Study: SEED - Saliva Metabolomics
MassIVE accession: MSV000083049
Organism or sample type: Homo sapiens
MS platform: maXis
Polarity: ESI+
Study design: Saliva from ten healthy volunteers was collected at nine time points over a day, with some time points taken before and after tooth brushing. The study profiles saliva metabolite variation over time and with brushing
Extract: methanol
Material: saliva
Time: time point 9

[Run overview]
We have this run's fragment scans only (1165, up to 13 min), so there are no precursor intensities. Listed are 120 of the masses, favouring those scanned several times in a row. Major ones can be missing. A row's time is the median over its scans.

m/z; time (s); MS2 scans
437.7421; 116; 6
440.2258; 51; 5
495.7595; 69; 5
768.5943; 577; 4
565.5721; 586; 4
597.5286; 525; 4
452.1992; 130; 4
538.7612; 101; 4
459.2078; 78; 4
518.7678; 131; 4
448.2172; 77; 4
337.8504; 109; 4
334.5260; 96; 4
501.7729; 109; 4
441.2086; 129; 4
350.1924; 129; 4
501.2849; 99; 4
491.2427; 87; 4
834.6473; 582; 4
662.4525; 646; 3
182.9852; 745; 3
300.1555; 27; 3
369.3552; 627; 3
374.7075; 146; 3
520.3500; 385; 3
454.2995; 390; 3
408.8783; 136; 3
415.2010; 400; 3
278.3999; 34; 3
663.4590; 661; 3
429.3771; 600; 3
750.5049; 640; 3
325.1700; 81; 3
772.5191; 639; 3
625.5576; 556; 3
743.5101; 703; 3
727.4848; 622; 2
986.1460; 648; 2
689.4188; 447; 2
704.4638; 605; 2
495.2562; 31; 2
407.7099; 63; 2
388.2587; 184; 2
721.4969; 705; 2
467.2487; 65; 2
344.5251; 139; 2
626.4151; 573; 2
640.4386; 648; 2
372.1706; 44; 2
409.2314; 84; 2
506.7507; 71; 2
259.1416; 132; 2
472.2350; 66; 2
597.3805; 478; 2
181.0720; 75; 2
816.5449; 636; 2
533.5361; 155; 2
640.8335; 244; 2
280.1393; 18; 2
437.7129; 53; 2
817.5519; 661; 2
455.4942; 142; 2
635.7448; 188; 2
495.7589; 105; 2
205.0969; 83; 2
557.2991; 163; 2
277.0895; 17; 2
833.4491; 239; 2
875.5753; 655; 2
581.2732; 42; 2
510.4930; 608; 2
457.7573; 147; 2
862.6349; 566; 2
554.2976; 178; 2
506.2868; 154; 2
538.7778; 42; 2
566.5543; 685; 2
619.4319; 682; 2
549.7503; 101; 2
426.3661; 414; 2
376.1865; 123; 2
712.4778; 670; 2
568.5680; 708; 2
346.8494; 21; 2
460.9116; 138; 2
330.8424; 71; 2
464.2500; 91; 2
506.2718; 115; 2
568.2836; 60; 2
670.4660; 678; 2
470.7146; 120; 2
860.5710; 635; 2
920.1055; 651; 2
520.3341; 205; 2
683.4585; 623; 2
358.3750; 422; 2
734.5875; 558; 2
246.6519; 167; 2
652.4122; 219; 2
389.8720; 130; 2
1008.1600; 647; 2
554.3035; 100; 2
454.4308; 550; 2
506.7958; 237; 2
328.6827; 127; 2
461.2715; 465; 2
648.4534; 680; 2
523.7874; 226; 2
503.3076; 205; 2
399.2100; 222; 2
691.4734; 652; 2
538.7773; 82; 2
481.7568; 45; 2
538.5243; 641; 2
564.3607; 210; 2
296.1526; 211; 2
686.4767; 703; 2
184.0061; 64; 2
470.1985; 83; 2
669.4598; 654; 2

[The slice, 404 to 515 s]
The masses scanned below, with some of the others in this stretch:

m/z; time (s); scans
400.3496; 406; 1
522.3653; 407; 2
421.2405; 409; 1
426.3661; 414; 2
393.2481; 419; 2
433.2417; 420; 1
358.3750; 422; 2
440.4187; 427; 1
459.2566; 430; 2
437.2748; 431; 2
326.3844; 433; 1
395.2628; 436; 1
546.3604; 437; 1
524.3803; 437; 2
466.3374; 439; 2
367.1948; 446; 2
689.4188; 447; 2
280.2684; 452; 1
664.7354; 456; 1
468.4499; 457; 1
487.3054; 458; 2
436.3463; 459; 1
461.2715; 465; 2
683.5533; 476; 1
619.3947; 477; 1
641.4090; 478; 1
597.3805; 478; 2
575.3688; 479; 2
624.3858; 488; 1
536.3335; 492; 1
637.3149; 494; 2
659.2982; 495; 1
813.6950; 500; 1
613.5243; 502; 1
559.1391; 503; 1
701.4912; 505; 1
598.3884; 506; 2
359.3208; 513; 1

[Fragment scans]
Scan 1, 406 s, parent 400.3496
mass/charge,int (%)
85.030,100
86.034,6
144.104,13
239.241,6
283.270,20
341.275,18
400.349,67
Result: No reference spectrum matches. No formula scored well. Losses from the precursor: C3H9N to 341.275. Small ions: 85.030 C4H5O2+.

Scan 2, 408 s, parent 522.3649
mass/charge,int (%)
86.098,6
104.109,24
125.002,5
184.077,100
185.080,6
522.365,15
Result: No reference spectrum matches. No formula scored well. Small ions: 104.109 C5H14NO+, 86.098 C5H12N+. Commonly read as 104.109 (choline), though other structures fit.

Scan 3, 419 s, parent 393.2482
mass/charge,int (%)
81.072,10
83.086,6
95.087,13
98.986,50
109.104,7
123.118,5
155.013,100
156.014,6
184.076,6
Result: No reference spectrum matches. No formula scored well. Small ions: 95.087 C7H11+, 83.086 C6H11+.

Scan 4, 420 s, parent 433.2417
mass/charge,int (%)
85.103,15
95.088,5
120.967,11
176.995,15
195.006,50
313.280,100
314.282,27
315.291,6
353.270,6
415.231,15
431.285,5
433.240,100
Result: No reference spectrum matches. No formula scored well. Losses from the precursor: H2O to 415.231. Small ions: 85.103 C6H13+.

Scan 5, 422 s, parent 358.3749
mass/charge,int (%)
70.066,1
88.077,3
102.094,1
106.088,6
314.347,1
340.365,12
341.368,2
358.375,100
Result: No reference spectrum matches. No formula scored well. Losses from the precursor: H2O to 340.365. Small ions: 106.088 C4H12NO2+, 88.077 C4H10NO+, 70.066 C4H8N+.

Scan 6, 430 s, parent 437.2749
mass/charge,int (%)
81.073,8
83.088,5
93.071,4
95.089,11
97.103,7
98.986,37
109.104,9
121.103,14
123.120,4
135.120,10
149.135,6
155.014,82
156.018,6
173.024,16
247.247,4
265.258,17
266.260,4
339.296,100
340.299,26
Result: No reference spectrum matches. No formula scored well. Losses from the precursor: H3PO4 to 339.296. Small ions: 121.103 C9H13+, 97.103 C7H13+, 83.088 C6H11+.

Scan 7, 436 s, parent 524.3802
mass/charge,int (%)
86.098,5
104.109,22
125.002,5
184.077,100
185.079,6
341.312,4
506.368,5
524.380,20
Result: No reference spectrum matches. Formula candidates: C33H50NO4+, score 0.37. Small ions: 104.109 C5H14NO+. Commonly read as 104.109 (choline), though other structures fit.

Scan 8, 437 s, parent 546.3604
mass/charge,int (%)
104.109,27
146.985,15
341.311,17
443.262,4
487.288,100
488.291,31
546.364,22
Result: Fragment formulas: 146.985 C4H4O4P+, 104.109 C5H14NO+. Tentatively the lipid LPC 18:0 (C26H54NO7P, [M+Na]+).

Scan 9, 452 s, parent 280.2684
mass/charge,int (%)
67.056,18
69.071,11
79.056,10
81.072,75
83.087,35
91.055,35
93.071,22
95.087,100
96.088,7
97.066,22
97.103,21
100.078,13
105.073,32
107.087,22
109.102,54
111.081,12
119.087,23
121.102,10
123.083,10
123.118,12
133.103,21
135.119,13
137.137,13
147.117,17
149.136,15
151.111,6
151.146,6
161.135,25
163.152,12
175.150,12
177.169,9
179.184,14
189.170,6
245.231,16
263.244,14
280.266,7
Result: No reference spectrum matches. No formula scored well. Losses from the precursor: H2O + NH3 to 245.231. Small ions: 135.119 C10H15+, 97.103 C7H13+, 95.087 C7H11+, 81.072 C6H9+, 69.071 C5H9+.

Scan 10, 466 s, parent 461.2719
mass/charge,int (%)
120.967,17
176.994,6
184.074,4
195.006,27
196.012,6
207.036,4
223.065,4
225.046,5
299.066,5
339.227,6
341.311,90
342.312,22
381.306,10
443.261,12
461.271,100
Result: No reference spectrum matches. No formula scored well. Losses from the precursor: H2O to 443.261, HPO3 to 381.306.

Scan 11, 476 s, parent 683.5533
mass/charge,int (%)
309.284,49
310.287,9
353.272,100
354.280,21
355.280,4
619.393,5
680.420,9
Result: Ion formula probably C38H76NaO8+. A better scan would help confirm this. Estimated probability 0.70.

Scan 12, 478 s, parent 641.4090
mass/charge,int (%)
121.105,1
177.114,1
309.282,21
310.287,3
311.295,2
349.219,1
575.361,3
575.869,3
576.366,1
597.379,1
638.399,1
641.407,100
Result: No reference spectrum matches. Formula candidates: C38H57O8+, score 0.09.

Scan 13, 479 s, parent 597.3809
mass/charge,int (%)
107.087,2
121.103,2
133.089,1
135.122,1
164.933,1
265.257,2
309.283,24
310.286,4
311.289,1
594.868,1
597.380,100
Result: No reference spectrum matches. No formula scored well. Small ions: 121.103 C9H13+, 107.087 C8H11+.

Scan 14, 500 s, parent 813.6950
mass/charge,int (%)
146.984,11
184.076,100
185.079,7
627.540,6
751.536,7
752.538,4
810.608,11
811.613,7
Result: C47H94N2O6P+; most likely C47H93N2O6P as [M+H]+. No structure assigned. Estimated probability 0.94. Class: Sphingolipids.

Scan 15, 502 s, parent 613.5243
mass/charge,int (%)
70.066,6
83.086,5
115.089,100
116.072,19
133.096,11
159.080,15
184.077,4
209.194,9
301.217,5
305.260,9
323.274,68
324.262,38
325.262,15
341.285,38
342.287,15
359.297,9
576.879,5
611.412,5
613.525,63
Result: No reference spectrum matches. No formula scored well. Small ions: 133.096 C5H13N2O2+, 116.072 C5H10NO2+, 115.089 C5H11N2O+, 70.066 C4H8N+.

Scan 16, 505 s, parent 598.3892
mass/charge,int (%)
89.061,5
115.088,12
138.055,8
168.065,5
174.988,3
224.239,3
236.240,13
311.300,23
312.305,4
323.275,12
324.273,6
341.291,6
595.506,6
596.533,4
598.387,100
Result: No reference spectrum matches. No formula scored well. Small ions: 115.088 C5H11N2O+, 89.061 C4H9O2+. Commonly read as 89.061 (polyethylene glycol unit), though other structures fit.

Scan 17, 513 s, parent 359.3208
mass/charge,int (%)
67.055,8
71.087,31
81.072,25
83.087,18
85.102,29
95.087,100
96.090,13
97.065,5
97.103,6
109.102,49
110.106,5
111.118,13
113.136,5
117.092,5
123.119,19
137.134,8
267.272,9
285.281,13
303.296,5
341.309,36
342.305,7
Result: Lipid MG 18:0 (C21H42O4, [M+H]+); chains and positions are not fixed. Estimated probability 0.99.

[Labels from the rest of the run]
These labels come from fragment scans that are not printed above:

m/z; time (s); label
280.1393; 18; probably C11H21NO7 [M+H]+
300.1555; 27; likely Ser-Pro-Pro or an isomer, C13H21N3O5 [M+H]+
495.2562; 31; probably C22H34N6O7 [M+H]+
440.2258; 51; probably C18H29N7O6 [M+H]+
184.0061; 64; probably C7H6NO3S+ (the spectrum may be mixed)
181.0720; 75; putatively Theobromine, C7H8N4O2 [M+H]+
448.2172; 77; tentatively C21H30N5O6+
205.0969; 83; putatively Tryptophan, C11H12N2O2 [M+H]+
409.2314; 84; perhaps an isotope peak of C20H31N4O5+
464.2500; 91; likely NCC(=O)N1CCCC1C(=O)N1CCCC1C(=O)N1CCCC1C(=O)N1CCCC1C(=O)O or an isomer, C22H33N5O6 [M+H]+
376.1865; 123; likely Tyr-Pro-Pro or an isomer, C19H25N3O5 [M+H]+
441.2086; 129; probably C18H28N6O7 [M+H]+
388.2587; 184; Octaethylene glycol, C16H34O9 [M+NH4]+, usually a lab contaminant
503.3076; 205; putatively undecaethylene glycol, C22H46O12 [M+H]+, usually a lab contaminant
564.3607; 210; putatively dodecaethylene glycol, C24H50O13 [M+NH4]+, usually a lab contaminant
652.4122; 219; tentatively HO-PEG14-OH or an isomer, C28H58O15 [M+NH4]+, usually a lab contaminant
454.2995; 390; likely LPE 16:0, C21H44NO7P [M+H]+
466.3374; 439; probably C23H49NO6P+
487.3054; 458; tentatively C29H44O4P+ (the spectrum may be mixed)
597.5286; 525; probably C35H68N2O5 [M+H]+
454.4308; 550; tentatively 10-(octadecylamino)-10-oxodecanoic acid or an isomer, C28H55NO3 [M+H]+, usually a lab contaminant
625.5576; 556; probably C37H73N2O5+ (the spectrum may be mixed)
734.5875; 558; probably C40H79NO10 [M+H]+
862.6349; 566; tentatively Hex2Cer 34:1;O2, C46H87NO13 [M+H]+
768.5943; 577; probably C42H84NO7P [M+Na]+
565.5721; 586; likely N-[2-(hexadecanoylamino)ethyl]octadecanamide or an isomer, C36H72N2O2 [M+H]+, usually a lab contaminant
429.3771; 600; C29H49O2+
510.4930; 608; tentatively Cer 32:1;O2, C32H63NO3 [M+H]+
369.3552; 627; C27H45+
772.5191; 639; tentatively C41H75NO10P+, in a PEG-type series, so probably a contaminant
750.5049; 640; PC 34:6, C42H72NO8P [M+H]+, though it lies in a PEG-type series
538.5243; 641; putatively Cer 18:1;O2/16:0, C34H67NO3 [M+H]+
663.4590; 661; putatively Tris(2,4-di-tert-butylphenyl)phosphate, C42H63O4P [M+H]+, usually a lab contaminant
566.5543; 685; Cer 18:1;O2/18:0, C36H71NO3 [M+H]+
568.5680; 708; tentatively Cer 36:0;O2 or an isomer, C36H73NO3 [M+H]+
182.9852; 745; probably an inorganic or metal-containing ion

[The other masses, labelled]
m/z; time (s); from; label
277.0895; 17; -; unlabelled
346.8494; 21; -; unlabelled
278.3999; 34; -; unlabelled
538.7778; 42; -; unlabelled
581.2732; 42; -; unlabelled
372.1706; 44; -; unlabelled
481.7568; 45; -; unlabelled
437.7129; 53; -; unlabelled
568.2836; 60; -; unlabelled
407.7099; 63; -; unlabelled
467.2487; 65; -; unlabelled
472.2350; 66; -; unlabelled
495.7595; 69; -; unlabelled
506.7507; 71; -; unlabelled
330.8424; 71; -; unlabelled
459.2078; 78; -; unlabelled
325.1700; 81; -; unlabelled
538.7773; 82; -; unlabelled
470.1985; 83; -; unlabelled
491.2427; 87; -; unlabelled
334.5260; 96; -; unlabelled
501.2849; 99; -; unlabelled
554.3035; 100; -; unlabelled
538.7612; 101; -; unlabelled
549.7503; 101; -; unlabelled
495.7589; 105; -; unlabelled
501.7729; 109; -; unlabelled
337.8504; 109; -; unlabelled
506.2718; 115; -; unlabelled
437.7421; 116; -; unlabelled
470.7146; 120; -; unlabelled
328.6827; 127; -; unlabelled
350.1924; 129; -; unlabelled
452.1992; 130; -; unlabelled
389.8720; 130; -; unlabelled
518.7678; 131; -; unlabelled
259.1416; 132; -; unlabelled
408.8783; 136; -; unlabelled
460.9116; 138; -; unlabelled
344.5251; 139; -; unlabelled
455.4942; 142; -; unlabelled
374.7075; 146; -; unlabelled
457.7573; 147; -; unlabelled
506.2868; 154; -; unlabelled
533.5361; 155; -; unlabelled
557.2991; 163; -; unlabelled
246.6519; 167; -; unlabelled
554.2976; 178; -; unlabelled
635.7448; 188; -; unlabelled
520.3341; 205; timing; probably [M+NH4]+ of the molecule that gives 503.3076 (putatively undecaethylene glycol), usually a lab contaminant
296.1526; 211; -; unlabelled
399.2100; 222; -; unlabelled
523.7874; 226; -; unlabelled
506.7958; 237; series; likely a PEG-type polymer or detergent, in a series with steps of C2H4O
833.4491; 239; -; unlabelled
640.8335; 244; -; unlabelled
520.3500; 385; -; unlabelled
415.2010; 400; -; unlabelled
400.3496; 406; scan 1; unlabelled
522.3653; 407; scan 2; unlabelled
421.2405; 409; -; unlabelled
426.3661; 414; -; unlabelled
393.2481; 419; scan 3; unlabelled
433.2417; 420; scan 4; unlabelled
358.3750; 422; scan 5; unlabelled
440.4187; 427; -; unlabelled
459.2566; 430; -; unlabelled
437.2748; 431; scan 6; unlabelled
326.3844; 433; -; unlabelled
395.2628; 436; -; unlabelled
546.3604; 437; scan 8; tentatively LPC 18:0, C26H54NO7P [M+Na]+
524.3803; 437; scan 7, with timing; probably [M+H]+ of the molecule that gives 546.3604 (tentatively LPC 18:0)
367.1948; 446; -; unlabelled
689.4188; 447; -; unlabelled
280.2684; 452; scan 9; unlabelled
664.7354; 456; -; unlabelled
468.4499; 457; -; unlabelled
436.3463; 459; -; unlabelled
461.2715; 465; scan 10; unlabelled
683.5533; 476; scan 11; tentatively C38H76NaO8+
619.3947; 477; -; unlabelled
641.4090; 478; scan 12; unlabelled
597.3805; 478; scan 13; unlabelled
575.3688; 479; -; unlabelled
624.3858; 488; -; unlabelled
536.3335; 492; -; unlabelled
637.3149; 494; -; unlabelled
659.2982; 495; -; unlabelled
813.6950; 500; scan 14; probably C47H93N2O6P [M+H]+
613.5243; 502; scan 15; unlabelled
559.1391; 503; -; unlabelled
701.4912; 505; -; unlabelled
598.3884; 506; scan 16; unlabelled
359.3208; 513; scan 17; MG 18:0, C21H42O4 [M+H]+
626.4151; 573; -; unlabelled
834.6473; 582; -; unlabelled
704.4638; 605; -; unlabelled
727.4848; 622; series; likely a PEG-type polymer or detergent, in a series with steps of C2H4O
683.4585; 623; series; likely a PEG-type polymer or detergent, in a series with steps of C2H4O
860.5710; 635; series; likely a PEG-type polymer or detergent, in a series with steps of C2H4O
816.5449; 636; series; likely a PEG-type polymer or detergent, in a series with steps of C2H4O
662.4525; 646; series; likely a PEG-type polymer or detergent, in a series with steps of C2H4O
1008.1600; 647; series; likely a PEG-type polymer or detergent, in a series with steps of C2H4O
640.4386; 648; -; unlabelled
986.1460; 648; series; likely a PEG-type polymer or detergent, in a series with steps of C2H4O
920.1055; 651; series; likely a PEG-type polymer or detergent, in a series with steps of C2H4O
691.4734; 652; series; likely a PEG-type polymer or detergent, in a series with steps of C2H4O
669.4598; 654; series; likely a PEG-type polymer or detergent, in a series with steps of C2H4O
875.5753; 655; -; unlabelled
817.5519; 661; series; likely a PEG-type polymer or detergent, in a series with steps of C2H4O
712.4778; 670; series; likely a PEG-type polymer or detergent, in a series with steps of C2H4O
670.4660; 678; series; likely a PEG-type polymer or detergent, in a series with steps of C2H4O
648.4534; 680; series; likely a PEG-type polymer or detergent, in a series with steps of C2H4O
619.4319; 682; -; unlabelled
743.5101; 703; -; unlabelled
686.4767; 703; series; likely a PEG-type polymer or detergent, in a series with steps of C2H4O
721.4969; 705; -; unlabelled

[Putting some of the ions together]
- At 205 s, 2 masses probably come from one molecule, putatively undecaethylene glycol (C22H46O12), usually a lab contaminant: 503.3076 [M+H]+ and 520.3341 [M+NH4]+.
- At 437 s, 2 masses probably come from one molecule, tentatively LPC 18:0 (C26H54NO7P): 546.3604 [M+Na]+ and 524.3803 [M+H]+.